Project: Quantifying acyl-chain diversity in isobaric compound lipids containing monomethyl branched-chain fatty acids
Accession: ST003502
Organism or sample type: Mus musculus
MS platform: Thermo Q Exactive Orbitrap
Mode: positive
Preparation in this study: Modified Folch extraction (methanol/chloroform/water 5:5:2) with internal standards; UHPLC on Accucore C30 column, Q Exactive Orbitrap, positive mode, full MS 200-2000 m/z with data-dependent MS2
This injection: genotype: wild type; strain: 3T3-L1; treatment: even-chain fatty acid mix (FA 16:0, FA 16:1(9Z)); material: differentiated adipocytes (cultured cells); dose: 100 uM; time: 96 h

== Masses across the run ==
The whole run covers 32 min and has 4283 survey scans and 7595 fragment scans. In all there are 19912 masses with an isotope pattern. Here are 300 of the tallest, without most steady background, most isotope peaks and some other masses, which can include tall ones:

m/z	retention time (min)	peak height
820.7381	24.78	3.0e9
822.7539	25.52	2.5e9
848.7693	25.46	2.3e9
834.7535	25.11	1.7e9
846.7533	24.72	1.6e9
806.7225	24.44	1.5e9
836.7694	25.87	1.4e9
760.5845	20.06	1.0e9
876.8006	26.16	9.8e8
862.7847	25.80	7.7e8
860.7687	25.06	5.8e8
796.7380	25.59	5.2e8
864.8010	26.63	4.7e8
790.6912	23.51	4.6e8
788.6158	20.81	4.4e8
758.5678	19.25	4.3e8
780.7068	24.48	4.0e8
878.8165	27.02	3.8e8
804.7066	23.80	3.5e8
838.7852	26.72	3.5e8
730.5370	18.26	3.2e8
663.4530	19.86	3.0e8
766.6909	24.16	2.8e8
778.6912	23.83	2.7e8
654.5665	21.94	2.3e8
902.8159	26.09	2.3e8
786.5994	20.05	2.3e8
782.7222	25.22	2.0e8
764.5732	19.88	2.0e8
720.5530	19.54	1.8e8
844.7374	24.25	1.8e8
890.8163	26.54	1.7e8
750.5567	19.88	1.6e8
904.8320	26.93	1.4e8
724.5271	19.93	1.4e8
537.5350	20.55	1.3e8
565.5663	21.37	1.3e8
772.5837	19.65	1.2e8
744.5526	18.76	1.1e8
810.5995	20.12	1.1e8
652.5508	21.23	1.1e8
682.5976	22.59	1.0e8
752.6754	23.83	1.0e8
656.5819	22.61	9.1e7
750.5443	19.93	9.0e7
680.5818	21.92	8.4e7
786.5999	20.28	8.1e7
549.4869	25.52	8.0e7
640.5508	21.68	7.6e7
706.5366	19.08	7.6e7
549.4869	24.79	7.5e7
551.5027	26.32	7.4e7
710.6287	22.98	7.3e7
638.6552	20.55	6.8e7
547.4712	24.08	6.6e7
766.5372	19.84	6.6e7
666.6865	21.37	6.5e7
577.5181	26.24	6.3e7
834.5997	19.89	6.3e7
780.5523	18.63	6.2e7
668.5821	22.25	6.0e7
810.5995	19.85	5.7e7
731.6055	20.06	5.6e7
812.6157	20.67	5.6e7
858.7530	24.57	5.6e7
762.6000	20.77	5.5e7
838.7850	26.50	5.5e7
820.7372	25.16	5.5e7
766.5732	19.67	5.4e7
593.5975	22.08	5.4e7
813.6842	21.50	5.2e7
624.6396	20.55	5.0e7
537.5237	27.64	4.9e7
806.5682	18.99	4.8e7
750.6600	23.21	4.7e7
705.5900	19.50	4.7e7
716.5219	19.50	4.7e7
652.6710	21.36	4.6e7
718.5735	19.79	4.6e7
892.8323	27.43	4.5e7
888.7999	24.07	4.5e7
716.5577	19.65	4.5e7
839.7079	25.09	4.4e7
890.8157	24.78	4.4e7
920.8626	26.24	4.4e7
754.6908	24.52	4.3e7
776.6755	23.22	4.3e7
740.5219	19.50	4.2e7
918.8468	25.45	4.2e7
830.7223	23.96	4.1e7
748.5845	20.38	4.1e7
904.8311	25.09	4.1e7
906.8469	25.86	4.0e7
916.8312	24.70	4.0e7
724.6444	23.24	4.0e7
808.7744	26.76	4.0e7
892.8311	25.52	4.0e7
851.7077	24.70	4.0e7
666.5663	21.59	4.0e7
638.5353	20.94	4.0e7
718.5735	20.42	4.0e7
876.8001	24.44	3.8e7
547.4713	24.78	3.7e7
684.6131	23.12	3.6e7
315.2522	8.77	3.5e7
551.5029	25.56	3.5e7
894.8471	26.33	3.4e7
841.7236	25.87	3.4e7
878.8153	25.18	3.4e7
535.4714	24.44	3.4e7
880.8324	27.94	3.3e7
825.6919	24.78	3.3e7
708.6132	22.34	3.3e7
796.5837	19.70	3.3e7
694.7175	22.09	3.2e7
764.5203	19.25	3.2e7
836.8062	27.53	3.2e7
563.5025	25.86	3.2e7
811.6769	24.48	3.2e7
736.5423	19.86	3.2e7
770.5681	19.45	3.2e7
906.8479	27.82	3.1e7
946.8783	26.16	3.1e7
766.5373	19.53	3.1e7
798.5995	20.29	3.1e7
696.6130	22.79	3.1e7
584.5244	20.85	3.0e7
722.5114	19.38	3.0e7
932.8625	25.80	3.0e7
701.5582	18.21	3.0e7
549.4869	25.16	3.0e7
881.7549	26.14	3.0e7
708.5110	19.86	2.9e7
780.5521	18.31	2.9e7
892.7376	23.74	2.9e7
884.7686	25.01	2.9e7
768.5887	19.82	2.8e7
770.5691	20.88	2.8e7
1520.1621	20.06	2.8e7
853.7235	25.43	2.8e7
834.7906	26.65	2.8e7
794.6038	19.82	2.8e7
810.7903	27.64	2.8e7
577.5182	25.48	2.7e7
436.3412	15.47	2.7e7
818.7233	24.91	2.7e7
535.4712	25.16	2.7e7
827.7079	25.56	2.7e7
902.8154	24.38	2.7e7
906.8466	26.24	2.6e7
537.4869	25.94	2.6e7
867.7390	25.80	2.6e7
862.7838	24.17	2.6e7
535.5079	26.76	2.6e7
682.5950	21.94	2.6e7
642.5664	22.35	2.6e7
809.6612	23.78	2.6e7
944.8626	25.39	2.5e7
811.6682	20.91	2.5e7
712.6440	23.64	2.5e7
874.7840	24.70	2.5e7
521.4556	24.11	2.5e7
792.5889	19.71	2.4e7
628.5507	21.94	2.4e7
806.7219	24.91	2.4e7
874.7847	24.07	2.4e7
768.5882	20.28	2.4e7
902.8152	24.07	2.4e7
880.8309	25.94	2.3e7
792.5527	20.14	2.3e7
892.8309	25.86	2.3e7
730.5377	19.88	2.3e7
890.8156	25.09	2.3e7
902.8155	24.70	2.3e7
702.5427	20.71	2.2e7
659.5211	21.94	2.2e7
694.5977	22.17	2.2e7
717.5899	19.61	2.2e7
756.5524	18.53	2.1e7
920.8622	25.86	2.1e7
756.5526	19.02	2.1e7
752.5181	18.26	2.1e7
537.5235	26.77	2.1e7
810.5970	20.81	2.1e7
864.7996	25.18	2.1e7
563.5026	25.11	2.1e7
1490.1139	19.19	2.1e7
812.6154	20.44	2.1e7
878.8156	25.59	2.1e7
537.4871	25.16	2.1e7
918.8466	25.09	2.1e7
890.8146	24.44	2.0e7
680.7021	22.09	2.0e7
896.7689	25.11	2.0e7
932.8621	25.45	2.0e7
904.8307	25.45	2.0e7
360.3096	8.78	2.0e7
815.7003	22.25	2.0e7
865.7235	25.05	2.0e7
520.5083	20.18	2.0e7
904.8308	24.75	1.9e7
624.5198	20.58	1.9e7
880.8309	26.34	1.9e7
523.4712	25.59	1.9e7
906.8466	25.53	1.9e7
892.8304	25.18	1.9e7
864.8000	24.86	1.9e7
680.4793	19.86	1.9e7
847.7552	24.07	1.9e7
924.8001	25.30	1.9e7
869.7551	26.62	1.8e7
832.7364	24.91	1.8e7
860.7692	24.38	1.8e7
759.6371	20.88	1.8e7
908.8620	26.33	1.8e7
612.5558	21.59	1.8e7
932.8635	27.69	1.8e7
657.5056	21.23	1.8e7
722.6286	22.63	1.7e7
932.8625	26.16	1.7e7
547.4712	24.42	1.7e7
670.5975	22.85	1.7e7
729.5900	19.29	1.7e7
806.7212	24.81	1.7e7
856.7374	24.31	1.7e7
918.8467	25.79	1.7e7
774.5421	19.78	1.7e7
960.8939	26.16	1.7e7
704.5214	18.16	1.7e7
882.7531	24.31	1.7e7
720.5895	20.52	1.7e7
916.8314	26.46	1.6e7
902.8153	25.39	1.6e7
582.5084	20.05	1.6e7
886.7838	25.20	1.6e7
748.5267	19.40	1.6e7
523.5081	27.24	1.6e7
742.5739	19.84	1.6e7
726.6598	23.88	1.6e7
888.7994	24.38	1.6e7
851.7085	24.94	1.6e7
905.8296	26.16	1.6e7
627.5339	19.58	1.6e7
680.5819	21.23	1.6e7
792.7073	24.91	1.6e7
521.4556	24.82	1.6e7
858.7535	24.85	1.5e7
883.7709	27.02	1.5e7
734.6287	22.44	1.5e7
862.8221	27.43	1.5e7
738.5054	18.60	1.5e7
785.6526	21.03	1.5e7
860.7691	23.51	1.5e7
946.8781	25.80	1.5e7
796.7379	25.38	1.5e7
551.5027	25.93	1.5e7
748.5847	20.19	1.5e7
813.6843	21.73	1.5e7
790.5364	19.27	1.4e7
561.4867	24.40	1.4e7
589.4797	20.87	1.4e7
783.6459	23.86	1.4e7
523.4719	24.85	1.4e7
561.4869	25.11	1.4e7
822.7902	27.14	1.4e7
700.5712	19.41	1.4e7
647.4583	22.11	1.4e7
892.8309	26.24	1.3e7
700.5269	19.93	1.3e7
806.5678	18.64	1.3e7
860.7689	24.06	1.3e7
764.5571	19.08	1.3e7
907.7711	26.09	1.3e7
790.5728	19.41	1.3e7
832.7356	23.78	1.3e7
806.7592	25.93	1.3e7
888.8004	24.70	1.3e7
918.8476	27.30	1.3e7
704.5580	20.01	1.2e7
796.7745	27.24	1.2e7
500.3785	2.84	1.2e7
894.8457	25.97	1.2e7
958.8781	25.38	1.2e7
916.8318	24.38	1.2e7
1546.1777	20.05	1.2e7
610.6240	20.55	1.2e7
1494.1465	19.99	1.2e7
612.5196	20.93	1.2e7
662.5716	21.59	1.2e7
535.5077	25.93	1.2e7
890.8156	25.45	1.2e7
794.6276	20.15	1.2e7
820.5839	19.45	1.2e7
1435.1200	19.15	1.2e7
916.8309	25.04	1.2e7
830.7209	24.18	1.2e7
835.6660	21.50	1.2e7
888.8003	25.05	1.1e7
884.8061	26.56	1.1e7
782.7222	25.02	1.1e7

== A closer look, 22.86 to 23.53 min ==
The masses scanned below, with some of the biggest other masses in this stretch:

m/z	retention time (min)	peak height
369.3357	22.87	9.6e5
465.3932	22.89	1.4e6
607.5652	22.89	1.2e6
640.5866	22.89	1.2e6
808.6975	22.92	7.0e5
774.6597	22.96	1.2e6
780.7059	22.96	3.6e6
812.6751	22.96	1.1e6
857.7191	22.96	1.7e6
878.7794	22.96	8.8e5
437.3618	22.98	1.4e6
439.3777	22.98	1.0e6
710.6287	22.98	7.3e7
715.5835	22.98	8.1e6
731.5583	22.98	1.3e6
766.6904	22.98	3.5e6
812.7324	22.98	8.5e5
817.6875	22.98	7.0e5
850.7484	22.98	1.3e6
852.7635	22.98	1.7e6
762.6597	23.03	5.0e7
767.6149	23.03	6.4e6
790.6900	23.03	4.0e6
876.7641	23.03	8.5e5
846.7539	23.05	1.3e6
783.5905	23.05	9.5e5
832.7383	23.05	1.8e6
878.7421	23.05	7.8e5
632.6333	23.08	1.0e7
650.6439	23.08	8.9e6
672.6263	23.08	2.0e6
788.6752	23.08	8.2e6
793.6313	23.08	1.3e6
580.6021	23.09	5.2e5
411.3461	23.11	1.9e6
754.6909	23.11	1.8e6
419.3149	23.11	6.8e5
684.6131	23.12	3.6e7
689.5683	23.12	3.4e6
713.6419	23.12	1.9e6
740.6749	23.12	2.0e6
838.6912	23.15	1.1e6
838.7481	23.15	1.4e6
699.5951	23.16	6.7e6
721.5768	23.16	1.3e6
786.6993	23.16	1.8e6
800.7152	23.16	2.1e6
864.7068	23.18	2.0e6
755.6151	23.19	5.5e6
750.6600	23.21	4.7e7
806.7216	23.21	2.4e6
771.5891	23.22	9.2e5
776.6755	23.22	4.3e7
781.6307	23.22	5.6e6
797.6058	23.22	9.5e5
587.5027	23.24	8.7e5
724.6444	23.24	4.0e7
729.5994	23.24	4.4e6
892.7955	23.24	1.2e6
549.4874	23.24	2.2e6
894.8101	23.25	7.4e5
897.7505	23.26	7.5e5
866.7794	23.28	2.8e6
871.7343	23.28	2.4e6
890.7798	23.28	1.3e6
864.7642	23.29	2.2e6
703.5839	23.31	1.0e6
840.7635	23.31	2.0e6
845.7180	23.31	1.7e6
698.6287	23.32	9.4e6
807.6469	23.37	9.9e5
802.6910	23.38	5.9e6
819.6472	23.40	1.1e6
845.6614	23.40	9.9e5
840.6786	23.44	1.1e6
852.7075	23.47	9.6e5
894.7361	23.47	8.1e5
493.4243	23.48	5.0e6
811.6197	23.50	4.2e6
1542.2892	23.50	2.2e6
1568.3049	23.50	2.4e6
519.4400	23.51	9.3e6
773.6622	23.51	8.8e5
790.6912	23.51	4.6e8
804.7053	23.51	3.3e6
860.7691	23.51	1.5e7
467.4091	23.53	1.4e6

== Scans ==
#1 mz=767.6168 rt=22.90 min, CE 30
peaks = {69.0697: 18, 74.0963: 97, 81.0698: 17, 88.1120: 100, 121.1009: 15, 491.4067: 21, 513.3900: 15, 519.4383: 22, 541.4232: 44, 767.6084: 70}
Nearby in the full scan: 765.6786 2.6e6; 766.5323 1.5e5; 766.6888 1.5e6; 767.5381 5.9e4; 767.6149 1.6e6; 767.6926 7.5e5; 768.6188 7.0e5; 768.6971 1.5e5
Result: Fragments with one fitting formula: 121.1009 C9H13+, 88.1120 C5H14N+, 81.0698 C6H9+, 74.0963 C4H12N+, 69.0697 C5H9+. No formula scored well. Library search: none.

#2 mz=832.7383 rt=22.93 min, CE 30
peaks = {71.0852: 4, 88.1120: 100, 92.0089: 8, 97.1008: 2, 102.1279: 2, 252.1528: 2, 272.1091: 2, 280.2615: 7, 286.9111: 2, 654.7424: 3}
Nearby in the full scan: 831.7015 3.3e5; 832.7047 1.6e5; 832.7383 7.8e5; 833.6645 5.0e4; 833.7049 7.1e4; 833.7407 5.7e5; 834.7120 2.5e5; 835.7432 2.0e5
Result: Ion formula probably C52H98NO6+.
Peaks:
- 71.0852 C5H11+

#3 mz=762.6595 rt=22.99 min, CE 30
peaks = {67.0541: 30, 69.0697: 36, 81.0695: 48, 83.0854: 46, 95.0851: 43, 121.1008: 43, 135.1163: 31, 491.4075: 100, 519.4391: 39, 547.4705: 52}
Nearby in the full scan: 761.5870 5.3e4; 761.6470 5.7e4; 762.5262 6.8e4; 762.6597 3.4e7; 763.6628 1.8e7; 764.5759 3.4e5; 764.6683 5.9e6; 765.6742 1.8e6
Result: [M+NH4]+ of TG 44:3, C47H84O6 (rule-based lipid annotation). Only the total of carbons and double bonds is known.
Peaks:
- 547.4705 C35H63O4+
- 519.4391 C33H59O4+
- 491.4075 C31H55O4+
- 135.1163 C10H15+
- 121.1008 C9H13+
- 95.0851 C7H11+
- 83.0854 C6H11+
- 81.0695 C6H9+
- 69.0697 C5H9+
- 67.0541 C5H7+

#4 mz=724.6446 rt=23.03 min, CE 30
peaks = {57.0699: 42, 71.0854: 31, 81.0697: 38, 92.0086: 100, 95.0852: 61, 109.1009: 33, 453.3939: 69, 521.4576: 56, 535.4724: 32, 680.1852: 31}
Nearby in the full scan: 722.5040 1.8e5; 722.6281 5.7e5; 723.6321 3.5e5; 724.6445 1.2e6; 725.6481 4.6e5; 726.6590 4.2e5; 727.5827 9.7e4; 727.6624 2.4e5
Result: Ion formula probably C44H86NO6+.
Peaks:
- 535.4724 C34H63O4+ loss of C10H23NO2
- 453.3939 C28H53O4+
- 109.1009 C8H13+
- 95.0852 C7H11+
- 81.0697 C6H9+
- 71.0854 C5H11+
- 57.0699 C4H9+

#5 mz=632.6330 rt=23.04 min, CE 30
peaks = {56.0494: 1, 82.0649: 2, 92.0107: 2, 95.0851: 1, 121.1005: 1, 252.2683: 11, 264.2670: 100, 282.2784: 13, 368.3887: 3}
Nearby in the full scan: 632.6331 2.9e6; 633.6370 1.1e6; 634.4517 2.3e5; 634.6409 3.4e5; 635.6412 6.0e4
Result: Cer 18:1;O2/24:0, C42H83NO3, [M+H-H2O]+; ceramide by its class-specific fragments.
Peaks:
- 282.2784 C18H36NO+
- 264.2670 C18H34N+
- 252.2683 C17H34N+

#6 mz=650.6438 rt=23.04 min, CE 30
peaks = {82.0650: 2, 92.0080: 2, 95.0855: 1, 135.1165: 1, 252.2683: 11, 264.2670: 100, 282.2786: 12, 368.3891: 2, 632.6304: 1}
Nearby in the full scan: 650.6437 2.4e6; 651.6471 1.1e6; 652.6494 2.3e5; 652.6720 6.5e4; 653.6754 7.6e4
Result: Fragments are those of a ceramide. Mass fits Cer 18:1;O2/24:0, C42H83NO3, as [M+H]+. Double-bond positions are not determined.
Peaks:
- 282.2786 C18H36NO+
- 264.2670 C18H34N+
- 252.2683 C17H34N+

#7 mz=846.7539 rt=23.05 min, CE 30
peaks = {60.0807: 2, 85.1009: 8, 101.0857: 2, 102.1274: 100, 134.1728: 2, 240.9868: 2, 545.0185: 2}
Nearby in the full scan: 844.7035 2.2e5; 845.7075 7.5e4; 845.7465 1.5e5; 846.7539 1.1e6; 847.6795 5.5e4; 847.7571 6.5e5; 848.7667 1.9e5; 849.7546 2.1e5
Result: Ion formula probably C53H100NO6+.
Peaks:
- 85.1009 C6H13+

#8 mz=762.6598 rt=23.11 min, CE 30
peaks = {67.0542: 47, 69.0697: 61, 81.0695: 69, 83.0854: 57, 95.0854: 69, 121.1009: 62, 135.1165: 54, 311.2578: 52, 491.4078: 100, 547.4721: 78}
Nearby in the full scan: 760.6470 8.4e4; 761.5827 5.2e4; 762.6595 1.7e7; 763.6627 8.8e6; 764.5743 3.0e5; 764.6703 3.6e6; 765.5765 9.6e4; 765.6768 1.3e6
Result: Level 3: TG 44:3 | C47H84O6 | [M+NH4]+.
Peaks:
- 547.4721 C35H63O4+
- 491.4078 C31H55O4+
- 311.2578 C19H35O3+
- 135.1165 C10H15+
- 121.1009 C9H13+
- 95.0854 C7H11+
- 83.0854 C6H11+
- 81.0695 C6H9+
- 69.0697 C5H9+
- 67.0542 C5H7+

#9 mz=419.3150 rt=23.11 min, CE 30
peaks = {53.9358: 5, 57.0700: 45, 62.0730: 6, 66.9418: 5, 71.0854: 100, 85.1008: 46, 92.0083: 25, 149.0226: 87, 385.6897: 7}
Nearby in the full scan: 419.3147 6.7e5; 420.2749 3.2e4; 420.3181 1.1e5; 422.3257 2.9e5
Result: The ion is C26H43O4+.
Peaks:
- 149.0226 C8H5O3+
- 85.1008 C6H13+
- 71.0854 C5H11+
- 57.0700 C4H9+

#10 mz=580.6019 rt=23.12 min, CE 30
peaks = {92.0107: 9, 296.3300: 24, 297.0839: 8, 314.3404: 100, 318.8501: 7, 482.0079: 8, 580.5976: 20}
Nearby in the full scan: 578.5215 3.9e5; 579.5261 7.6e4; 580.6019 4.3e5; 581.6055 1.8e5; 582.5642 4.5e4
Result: The ion is C38H78NO2+. Likely class: Fatty Acyls.
Peaks:
- 580.5976 C38H78NO2+ (precursor)
- 314.3404 C20H44NO+
- 296.3300 C20H42N+

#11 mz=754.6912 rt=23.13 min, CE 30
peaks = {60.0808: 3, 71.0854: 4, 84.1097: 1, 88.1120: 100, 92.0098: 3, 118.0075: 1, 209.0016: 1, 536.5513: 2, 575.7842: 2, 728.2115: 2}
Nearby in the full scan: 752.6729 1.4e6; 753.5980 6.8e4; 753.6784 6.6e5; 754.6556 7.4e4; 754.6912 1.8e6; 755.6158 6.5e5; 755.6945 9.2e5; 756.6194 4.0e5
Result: The ion is C46H92NO6+.
Peaks:
- 71.0854 C5H11+

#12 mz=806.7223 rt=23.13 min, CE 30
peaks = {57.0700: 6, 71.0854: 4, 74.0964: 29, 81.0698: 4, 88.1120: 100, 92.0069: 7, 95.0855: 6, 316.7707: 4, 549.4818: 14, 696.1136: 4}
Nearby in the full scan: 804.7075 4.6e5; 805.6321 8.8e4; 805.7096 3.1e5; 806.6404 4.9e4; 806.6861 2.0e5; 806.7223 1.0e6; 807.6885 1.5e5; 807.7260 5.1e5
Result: The ion is C50H96NO6+.
Peaks:
- 95.0855 C7H11+
- 57.0700 C4H9+

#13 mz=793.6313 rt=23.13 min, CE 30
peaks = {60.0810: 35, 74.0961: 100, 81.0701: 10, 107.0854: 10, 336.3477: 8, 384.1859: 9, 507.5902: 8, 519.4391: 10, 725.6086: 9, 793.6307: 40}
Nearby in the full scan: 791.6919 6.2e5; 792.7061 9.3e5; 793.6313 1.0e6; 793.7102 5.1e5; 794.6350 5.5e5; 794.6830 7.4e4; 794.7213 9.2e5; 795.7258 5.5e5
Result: The ion is C49H86NaO6+. Another ion of the same compound would help confirm this. Some main peaks are unassigned, so the spectrum may be mixed.

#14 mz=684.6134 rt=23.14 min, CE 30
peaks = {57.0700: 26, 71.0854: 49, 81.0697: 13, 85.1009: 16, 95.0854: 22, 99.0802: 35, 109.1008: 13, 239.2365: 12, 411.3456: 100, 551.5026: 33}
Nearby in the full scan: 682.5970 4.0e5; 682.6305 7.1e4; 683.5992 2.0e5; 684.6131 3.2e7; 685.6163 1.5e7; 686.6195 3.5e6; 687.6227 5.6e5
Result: Lipid: TG 38:0 (C41H78O6, [M+NH4]+). Sum composition; the individual chains are not resolved.
Peaks:
- 551.5026 C35H67O4+ loss of C6H15NO2
- 411.3456 C25H47O4+
- 239.2365 C16H31O+
- 109.1008 C8H13+
- 99.0802 C6H11O+
- 95.0854 C7H11+
- 85.1009 C6H13+
- 81.0697 C6H9+
- 71.0854 C5H11+
- 57.0700 C4H9+

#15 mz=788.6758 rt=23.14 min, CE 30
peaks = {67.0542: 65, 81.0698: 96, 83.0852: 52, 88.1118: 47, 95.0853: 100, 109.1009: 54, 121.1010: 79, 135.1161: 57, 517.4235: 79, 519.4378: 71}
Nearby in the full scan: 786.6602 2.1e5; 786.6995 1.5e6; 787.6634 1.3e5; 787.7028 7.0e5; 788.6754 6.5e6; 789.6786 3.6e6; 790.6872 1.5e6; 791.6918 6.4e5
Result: The ion is C49H90NO6+.
Peaks:
- 519.4378 C33H59O4+
- 517.4235 C33H57O4+
- 135.1161 C10H15+
- 121.1010 C9H13+
- 109.1009 C8H13+
- 95.0853 C7H11+
- 83.0852 C6H11+
- 81.0698 C6H9+
- 67.0542 C5H7+

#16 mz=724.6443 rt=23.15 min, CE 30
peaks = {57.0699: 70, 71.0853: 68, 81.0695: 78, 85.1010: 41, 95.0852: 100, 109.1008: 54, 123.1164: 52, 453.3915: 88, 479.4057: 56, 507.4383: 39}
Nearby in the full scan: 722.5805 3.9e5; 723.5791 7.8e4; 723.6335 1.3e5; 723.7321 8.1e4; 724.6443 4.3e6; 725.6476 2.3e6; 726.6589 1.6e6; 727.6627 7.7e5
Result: [M+NH4]+ of TG 41:1, C44H82O6 (rule-based lipid annotation). Only the total of carbons and double bonds is known.
Peaks:
- 507.4383 C32H59O4+
- 453.3915 C28H53O4+
- 123.1164 C9H15+
- 109.1008 C8H13+
- 95.0852 C7H11+
- 85.1010 C6H13+
- 81.0695 C6H9+
- 71.0853 C5H11+
- 57.0699 C4H9+

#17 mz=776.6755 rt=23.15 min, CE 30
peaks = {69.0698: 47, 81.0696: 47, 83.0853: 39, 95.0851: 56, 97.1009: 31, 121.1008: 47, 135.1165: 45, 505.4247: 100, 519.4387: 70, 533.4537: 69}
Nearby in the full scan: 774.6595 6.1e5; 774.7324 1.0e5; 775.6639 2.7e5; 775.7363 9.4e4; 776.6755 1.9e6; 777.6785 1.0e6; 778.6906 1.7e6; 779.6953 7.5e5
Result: triacylglycerol; TG 45:3; C48H86O6; [M+NH4]+. Only the total of carbons and double bonds is known.
Peaks:
- 533.4537 C34H61O4+
- 519.4387 C33H59O4+
- 505.4247 C32H57O4+
- 135.1165 C10H15+
- 121.1008 C9H13+
- 97.1009 C7H13+
- 95.0851 C7H11+
- 83.0853 C6H11+
- 81.0696 C6H9+
- 69.0698 C5H9+

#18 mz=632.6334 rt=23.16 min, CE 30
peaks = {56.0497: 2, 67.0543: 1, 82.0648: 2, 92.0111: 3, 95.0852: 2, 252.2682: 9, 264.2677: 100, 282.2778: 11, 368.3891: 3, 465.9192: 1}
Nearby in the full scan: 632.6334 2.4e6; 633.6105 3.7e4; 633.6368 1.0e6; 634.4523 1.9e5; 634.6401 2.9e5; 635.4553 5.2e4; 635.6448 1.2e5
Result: Fragments are those of a ceramide. Mass fits Cer 18:1;O2/24:0, C42H83NO3, as [M+H-H2O]+.
Peaks:
- 282.2778 C18H36NO+
- 264.2677 C18H34N+
- 252.2682 C17H34N+

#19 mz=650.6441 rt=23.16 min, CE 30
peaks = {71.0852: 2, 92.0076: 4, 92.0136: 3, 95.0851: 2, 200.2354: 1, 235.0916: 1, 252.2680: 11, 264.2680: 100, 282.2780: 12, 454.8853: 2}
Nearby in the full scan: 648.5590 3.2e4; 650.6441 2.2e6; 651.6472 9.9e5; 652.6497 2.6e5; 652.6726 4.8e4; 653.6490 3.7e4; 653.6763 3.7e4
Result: Level 3: Cer 18:1;O2/24:0 | C42H83NO3 | [M+H]+.
Peaks:
- 282.2780 C18H36NO+
- 264.2680 C18H34N+
- 252.2680 C17H34N+

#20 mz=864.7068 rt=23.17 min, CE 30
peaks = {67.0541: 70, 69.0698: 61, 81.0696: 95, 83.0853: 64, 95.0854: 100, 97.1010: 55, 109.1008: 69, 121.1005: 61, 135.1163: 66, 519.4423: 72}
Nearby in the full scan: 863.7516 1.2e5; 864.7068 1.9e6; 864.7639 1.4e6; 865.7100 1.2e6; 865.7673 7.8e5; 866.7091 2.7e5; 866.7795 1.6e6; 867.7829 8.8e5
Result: The ion is C55H94NO6+.
Peaks:
- 519.4423 C36H57NO+•
- 135.1163 C10H15+
- 121.1005 C9H13+
- 109.1008 C8H13+
- 97.1010 C7H13+
- 95.0854 C7H11+
- 83.0853 C6H11+
- 81.0696 C6H9+
- 69.0698 C5H9+
- 67.0541 C5H7+

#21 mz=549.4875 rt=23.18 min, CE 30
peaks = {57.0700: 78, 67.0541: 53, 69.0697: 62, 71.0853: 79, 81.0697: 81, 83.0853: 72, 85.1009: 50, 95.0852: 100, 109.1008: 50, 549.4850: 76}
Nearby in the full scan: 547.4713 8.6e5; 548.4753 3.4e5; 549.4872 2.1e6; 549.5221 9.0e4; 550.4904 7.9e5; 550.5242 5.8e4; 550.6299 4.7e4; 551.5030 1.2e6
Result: The ion is C35H65O4+. Likely class: Glycerolipids.
Peaks:
- 549.4850 C35H65O4+ (precursor)
- 109.1008 C8H13+
- 95.0852 C7H11+
- 85.1009 C6H13+
- 83.0853 C6H11+
- 81.0697 C6H9+
- 71.0853 C5H11+
- 69.0697 C5H9+
- 67.0541 C5H7+
- 57.0700 C4H9+

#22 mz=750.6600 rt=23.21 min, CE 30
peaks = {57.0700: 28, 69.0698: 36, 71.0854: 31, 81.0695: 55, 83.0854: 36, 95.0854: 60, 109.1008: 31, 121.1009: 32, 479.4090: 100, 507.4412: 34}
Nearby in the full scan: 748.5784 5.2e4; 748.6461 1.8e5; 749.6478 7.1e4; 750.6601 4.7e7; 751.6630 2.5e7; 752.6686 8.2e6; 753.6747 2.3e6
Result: triacylglycerol; TG 43:2; C46H84O6; [M+NH4]+. Only the total of carbons and double bonds is known.
Peaks:
- 507.4412 C32H59O4+
- 479.4090 C30H55O4+
- 121.1009 C9H13+
- 109.1008 C8H13+
- 95.0854 C7H11+
- 83.0854 C6H11+
- 81.0695 C6H9+
- 71.0854 C5H11+
- 69.0698 C5H9+
- 57.0700 C4H9+

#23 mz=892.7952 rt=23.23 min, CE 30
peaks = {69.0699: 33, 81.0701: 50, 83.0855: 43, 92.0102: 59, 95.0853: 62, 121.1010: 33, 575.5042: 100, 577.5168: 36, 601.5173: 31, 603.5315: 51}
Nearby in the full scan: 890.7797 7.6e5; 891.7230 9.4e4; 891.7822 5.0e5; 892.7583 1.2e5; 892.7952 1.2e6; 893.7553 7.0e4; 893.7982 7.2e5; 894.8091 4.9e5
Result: Ion formula probably C55H106NO7+.
Peaks:
- 603.5315 C39H71O4+
- 577.5168 C37H69O4+
- 121.1010 C9H13+
- 95.0853 C7H11+
- 83.0855 C6H11+
- 81.0701 C6H9+
- 69.0699 C5H9+

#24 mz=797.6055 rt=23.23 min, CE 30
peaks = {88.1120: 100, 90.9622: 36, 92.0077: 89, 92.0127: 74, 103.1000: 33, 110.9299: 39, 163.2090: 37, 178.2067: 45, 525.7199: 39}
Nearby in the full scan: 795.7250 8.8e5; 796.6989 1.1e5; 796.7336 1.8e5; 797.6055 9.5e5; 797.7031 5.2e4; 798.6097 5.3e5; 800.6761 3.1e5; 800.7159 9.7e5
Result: Appears at about the same time as scan 17, and together they fit one molecule, C48H86O6, as [M+NH4]+ there and [M+K]+ here. The ion is then C48H86KO6+.

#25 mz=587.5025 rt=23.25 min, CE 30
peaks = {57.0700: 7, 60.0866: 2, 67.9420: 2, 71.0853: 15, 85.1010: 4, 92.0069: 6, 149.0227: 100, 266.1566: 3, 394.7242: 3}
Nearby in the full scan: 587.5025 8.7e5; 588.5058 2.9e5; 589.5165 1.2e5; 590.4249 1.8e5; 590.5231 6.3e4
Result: The ion is C38H67O4+.
Peaks:
- 149.0227 C8H5O3+
- 85.1010 C6H13+
- 71.0853 C5H11+
- 57.0700 C4H9+

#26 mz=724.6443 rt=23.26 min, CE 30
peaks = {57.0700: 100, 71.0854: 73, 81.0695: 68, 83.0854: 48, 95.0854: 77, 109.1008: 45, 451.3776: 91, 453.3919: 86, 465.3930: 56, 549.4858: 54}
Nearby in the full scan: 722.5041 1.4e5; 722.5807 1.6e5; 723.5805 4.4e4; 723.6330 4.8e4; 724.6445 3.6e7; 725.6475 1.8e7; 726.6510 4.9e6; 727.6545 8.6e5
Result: triacylglycerol; TG 41:1; C44H82O6; [M+NH4]+.
Peaks:
- 549.4858 C35H65O4+ loss of C9H21NO2
- 465.3930 C29H53O4+
- 453.3919 C28H53O4+
- 451.3776 C28H51O4+
- 109.1008 C8H13+
- 95.0854 C7H11+
- 83.0854 C6H11+
- 81.0695 C6H9+
- 71.0854 C5H11+
- 57.0700 C4H9+

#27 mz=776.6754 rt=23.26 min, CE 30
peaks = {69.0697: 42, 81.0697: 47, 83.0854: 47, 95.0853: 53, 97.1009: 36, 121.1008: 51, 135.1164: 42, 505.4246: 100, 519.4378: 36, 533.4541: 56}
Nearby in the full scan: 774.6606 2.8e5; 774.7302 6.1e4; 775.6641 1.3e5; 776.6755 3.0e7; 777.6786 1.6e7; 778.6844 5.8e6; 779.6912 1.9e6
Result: [M+NH4]+ of TG 45:3, C48H86O6 (rule-based lipid annotation). Sum composition; the individual chains are not resolved.
Peaks:
- 533.4541 C34H61O4+
- 519.4378 C33H59O4+
- 505.4246 C32H57O4+
- 135.1164 C10H15+
- 121.1008 C9H13+
- 97.1009 C7H13+
- 95.0853 C7H11+
- 83.0854 C6H11+
- 81.0697 C6H9+
- 69.0697 C5H9+

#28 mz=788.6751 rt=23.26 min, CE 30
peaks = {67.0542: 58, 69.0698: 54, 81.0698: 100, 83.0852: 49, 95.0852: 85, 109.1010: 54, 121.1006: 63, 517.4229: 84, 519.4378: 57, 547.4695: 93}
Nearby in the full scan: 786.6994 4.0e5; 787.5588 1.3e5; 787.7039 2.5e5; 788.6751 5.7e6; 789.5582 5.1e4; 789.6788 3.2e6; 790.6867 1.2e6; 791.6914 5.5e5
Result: Lipid: TG 46:4 (C49H86O6, [M+NH4]+).
Peaks:
- 547.4695 C35H63O4+
- 519.4378 C33H59O4+
- 517.4229 C33H57O4+
- 121.1006 C9H13+
- 109.1010 C8H13+
- 95.0852 C7H11+
- 83.0852 C6H11+
- 81.0698 C6H9+
- 69.0698 C5H9+
- 67.0542 C5H7+

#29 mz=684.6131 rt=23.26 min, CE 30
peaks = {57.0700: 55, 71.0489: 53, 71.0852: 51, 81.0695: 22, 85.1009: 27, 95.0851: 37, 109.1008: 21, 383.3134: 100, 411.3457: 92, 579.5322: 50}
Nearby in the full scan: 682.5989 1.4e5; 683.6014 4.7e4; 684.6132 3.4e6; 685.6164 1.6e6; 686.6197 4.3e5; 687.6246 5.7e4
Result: Lipid: TG 38:0 (C41H78O6, [M+NH4]+).
Peaks:
- 579.5322 C37H71O4+ loss of C4H11NO2
- 411.3457 C25H47O4+
- 383.3134 C23H43O4+
- 109.1008 C8H13+
- 95.0851 C7H11+
- 85.1009 C6H13+
- 81.0695 C6H9+
- 71.0852 C5H11+
- 71.0489 C4H7O+
- 57.0700 C4H9+

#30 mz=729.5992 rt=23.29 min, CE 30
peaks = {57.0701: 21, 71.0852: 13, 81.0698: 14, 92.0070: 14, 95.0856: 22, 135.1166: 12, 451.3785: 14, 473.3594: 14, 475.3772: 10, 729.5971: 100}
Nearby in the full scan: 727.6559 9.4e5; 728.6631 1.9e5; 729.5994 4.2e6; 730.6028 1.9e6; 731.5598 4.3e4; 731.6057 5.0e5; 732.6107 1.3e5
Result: Comes out with scan 16, and the two masses fit one molecule, C44H82O6, as [M+NH4]+ there and [M+Na]+ here. That would make the ion C44H82NaO6+.
Peaks:
- 729.5971 C44H82NaO6+ (precursor)
- 475.3772 C30H51O4+
- 473.3594 C28H50NaO4+
- 451.3785 C28H51O4+
- 135.1166 C10H15+
- 95.0856 C7H11+
- 81.0698 C6H9+
- 71.0852 C5H11+
- 57.0701 C4H9+

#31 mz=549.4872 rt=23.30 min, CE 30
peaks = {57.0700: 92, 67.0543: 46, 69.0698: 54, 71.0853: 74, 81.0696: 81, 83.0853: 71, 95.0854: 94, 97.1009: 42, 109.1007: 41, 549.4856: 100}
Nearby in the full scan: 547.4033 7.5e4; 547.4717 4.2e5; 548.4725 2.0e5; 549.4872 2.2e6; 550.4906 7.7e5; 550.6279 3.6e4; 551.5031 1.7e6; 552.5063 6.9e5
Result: The ion is C35H65O4+. Likely class: Glycerolipids.
Peaks:
- 549.4856 C35H65O4+ (precursor)
- 109.1007 C8H13+
- 97.1009 C7H13+
- 95.0854 C7H11+
- 83.0853 C6H11+
- 81.0696 C6H9+
- 71.0853 C5H11+
- 69.0698 C5H9+
- 67.0543 C5H7+
- 57.0700 C4H9+

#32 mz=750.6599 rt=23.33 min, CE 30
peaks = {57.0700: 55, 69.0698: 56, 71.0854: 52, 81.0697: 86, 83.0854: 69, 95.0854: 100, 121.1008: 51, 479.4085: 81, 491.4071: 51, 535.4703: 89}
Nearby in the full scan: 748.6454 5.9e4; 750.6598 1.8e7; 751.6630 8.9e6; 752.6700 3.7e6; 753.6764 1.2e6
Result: The ion is C46H88NO6+. Likely class: Glycerolipids.
Peaks:
- 535.4703 C34H63O4+
- 491.4071 C31H55O4+
- 479.4085 C30H55O4+
- 121.1008 C9H13+
- 95.0854 C7H11+
- 83.0854 C6H11+
- 81.0697 C6H9+
- 71.0854 C5H11+
- 69.0698 C5H9+
- 57.0700 C4H9+

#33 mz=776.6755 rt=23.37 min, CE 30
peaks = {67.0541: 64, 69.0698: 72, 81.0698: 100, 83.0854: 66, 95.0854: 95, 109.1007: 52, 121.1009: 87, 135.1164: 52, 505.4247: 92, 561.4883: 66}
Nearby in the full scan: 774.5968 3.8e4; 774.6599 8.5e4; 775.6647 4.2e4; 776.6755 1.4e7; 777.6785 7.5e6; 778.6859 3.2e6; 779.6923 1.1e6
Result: Lipid: TG 45:3 (C48H86O6, [M+NH4]+).
Peaks:
- 505.4247 C32H57O4+
- 135.1164 C10H15+
- 121.1009 C9H13+
- 109.1007 C8H13+
- 95.0854 C7H11+
- 83.0854 C6H11+
- 81.0698 C6H9+
- 69.0698 C5H9+
- 67.0541 C5H7+

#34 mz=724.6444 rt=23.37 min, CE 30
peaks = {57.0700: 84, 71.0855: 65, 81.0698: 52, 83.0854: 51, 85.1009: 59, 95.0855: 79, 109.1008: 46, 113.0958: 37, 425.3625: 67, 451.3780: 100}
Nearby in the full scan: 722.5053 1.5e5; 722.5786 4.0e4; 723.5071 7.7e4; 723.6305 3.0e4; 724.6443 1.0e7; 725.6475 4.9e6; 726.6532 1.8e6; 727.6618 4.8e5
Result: triacylglycerol; TG 41:1; C44H82O6; [M+NH4]+.
Peaks:
- 451.3780 C28H51O4+
- 425.3625 C26H49O4+
- 113.0958 C7H13O+
- 109.1008 C8H13+
- 95.0855 C7H11+
- 85.1009 C6H13+
- 83.0854 C6H11+
- 81.0698 C6H9+
- 71.0855 C5H11+
- 57.0700 C4H9+

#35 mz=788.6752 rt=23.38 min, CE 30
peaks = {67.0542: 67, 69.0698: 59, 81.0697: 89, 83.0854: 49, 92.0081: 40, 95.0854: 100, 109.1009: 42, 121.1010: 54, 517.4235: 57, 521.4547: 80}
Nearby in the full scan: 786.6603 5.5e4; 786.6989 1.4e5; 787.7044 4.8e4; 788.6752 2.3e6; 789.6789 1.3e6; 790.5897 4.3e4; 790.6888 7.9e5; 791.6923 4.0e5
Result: Ion C49H90NO6+, likely [M+NH4]+ of C49H86O6; structure open.
Peaks:
- 521.4547 C33H61O4+
- 517.4235 C33H57O4+
- 121.1010 C9H13+
- 109.1009 C8H13+
- 95.0854 C7H11+
- 83.0854 C6H11+
- 81.0697 C6H9+
- 69.0698 C5H9+
- 67.0542 C5H7+

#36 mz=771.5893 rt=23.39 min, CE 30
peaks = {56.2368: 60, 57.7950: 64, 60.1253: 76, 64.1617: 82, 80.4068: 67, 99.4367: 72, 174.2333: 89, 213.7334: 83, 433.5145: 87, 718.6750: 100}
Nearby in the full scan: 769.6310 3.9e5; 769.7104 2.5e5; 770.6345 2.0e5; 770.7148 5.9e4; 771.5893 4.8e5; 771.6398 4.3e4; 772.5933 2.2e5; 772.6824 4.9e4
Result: Comes out with scan 22, and the two masses fit one molecule, C46H84O6, as [M+NH4]+ there and [M+K]+ here. The ion is then C46H84KO6+.

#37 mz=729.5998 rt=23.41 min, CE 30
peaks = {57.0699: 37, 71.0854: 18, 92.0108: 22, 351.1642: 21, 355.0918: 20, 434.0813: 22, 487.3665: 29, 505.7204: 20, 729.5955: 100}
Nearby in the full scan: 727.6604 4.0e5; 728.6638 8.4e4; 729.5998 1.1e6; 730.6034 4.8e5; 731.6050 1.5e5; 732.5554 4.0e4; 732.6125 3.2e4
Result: This mass peaks at the same time as that of scan 16, and together they fit one molecule, C44H82O6, as [M+NH4]+ there and [M+Na]+ here. So this ion is probably C44H82NaO6+.

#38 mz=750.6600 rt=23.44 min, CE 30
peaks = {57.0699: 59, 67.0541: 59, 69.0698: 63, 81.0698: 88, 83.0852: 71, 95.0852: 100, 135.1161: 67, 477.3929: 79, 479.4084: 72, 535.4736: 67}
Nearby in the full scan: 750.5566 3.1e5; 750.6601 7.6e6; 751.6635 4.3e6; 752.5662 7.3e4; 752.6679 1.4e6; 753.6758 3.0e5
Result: The ion is C46H88NO6+.
Peaks:
- 479.4084 C30H55O4+
- 477.3929 C30H53O4+
- 135.1161 C10H15+
- 95.0852 C7H11+
- 83.0852 C6H11+
- 81.0698 C6H9+
- 69.0698 C5H9+
- 67.0541 C5H7+
- 57.0699 C4H9+

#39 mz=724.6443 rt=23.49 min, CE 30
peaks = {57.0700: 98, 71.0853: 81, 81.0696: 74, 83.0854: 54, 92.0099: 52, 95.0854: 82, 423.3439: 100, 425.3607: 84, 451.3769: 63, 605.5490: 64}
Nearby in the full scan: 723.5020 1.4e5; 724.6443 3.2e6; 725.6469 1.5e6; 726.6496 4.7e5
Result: [M+NH4]+ of TG 41:1, C44H82O6 (rule-based lipid annotation).
Peaks:
- 605.5490 C39H73O4+ loss of C5H13NO2
- 451.3769 C28H51O4+
- 425.3607 C26H49O4+
- 95.0854 C7H11+
- 83.0854 C6H11+
- 81.0696 C6H9+
- 71.0853 C5H11+
- 57.0700 C4H9+

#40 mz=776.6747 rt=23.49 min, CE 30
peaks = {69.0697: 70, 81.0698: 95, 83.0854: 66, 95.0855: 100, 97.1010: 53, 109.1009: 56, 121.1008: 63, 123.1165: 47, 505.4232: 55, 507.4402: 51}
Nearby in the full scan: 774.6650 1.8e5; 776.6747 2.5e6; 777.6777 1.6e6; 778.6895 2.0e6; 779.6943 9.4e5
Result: Lipid: TG 45:3 (C48H86O6, [M+NH4]+). Sum composition; the individual chains are not resolved.
Peaks:
- 507.4402 C32H59O4+
- 505.4232 C32H57O4+
- 123.1165 C9H15+
- 121.1008 C9H13+
- 109.1009 C8H13+
- 97.1010 C7H13+
- 95.0855 C7H11+
- 83.0854 C6H11+
- 81.0698 C6H9+
- 69.0697 C5H9+

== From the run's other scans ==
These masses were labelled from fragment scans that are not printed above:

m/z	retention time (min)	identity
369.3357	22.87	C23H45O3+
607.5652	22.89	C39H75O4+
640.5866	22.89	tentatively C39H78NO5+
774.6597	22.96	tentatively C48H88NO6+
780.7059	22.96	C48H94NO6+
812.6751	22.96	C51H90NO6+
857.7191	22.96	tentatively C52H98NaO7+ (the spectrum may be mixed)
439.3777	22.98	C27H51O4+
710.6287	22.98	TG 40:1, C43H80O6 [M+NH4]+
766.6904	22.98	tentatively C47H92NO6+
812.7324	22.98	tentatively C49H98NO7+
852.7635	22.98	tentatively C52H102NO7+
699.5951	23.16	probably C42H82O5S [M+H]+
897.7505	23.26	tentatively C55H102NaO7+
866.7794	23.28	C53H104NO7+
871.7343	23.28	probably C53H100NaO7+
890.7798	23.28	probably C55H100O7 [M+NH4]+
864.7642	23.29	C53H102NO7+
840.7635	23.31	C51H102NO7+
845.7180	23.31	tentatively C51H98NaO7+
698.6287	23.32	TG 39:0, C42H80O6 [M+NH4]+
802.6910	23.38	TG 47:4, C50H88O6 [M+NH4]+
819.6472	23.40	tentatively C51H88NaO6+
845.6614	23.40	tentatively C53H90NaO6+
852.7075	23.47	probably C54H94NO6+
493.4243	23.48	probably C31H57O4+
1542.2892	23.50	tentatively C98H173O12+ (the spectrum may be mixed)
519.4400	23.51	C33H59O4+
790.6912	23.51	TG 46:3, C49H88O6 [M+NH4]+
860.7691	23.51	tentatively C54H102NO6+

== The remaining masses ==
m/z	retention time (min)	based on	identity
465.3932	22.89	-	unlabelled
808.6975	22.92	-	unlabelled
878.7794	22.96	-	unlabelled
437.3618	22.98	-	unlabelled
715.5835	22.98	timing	probably [M+Na]+ of the molecule that gives 710.6287 (TG 40:1)
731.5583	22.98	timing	probably [M+K]+ of the molecule that gives 710.6287 (TG 40:1)
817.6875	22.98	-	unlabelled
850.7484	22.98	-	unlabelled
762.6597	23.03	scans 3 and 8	TG 44:3, C47H84O6 [M+NH4]+
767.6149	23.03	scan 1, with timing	probably [M+Na]+ of the molecule that gives 762.6597 (TG 44:3)
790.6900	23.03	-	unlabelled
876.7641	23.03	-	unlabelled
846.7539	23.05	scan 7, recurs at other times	tentatively C53H100NO6+ (perhaps background, or a peak's tail)
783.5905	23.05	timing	probably [M+K]+ of the molecule that gives 762.6597 (TG 44:3)
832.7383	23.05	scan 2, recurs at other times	tentatively C52H98NO6+ (perhaps background, or a peak's tail)
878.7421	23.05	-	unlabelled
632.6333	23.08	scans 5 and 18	Cer 18:1;O2/24:0, C42H83NO3 [M+H-H2O]+
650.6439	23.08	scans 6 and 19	Cer 18:1;O2/24:0, C42H83NO3 [M+H]+
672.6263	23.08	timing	probably [M+Na]+ of the molecule that gives 650.6439 (Cer 18:1;O2/24:0)
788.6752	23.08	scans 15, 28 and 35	TG 46:4, C49H86O6 [M+NH4]+
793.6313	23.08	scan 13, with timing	probably [M+Na]+ of the molecule that gives 788.6752 (TG 46:4)
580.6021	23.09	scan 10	C38H78NO2+
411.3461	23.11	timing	probably an in-source fragment of the molecule that gives 684.6131 (TG 38:0)
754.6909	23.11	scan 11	C46H92NO6+
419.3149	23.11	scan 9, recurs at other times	C26H43O4+ (perhaps background, or a peak's tail)
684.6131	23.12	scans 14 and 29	TG 38:0, C41H78O6 [M+NH4]+
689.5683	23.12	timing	probably [M+Na]+ of the molecule that gives 684.6131 (TG 38:0)
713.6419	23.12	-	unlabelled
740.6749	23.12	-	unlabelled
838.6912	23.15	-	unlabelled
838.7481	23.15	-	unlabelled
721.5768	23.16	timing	probably [M+Na]+ of the molecule that gives 699.5951 (C42H82O5S)
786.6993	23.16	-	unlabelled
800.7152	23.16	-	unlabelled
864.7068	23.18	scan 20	C55H94NO6+
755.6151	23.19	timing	probably [M+Na]+ of the molecule that gives 750.6600 (TG 43:2)
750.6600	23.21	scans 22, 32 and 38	TG 43:2, C46H84O6 [M+NH4]+
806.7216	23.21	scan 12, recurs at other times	C50H96NO6+ (perhaps background, or a peak's tail)
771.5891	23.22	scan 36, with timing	probably [M+K]+ of the molecule that gives 750.6600 (TG 43:2)
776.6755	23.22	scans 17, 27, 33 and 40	TG 45:3, C48H86O6 [M+NH4]+
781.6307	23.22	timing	probably [M+Na]+ of the molecule that gives 776.6755 (TG 45:3)
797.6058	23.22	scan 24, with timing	probably [M+K]+ of the molecule that gives 776.6755 (TG 45:3)
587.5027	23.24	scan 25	C38H67O4+
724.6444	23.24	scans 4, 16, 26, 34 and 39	TG 41:1, C44H82O6 [M+NH4]+
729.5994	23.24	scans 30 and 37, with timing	probably [M+Na]+ of the molecule that gives 724.6444 (TG 41:1)
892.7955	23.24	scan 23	tentatively C55H106NO7+
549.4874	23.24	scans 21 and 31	C35H65O4+
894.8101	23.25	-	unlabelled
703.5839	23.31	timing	probably [M+Na]+ of the molecule that gives 698.6287 (TG 39:0)
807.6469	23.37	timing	probably [M+Na]+ of the molecule that gives 802.6910 (TG 47:4)
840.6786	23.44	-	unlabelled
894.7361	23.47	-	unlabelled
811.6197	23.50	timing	probably [M+K]+ of the molecule that gives 790.6912 (TG 46:3)
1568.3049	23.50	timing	probably [2M+Na]+ of the molecule that gives 790.6912 (TG 46:3)
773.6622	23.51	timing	probably [M+H]+ of the molecule that gives 790.6912 (TG 46:3)
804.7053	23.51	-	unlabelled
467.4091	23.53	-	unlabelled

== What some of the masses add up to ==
- At 22.98 min, 3 masses probably come from one molecule, TG 40:1 (C43H80O6): 710.6287 [M+NH4]+, 715.5835 [M+Na]+ and 731.5583 [M+K]+.
- At 23.03 min, 3 masses probably come from one molecule, TG 44:3 (C47H84O6): 762.6597 [M+NH4]+, 767.6149 [M+Na]+ and 783.5905 [M+K]+.
- At 23.08 min, 2 masses probably come from one molecule, Cer 18:1;O2/24:0 (C42H83NO3): 650.6439 [M+H]+ and 672.6263 [M+Na]+.
- At 23.08 min, 2 masses probably come from one molecule, TG 46:4 (C49H86O6): 788.6752 [M+NH4]+ and 793.6313 [M+Na]+.
- At 23.12 min, 3 masses probably come from one molecule, TG 38:0 (C41H78O6): 684.6131 [M+NH4]+, 689.5683 [M+Na]+ and 411.3461 fragment.
- At 23.16 min, 2 masses probably come from one molecule, C42H82O5S: 699.5951 [M+H]+ and 721.5768 [M+Na]+.
- At 23.21 min, 3 masses probably come from one molecule, TG 43:2 (C46H84O6): 750.6600 [M+NH4]+, 755.6151 [M+Na]+ and 771.5891 [M+K]+.
- At 23.22 min, 3 masses probably come from one molecule, TG 45:3 (C48H86O6): 776.6755 [M+NH4]+, 781.6307 [M+Na]+ and 797.6058 [M+K]+.
- At 23.24 min, 2 masses probably come from one molecule, TG 41:1 (C44H82O6): 724.6444 [M+NH4]+ and 729.5994 [M+Na]+.
- At 23.32 min, 2 masses probably come from one molecule, TG 39:0 (C42H80O6): 698.6287 [M+NH4]+ and 703.5839 [M+Na]+.
- At 23.38 min, 2 masses probably come from one molecule, TG 47:4 (C50H88O6): 802.6910 [M+NH4]+ and 807.6469 [M+Na]+.
- At 23.51 min, 4 masses probably come from one molecule, TG 46:3 (C49H88O6): 790.6912 [M+NH4]+, 773.6622 [M+H]+, 811.6197 [M+K]+ and 1568.3049 [2M+Na]+.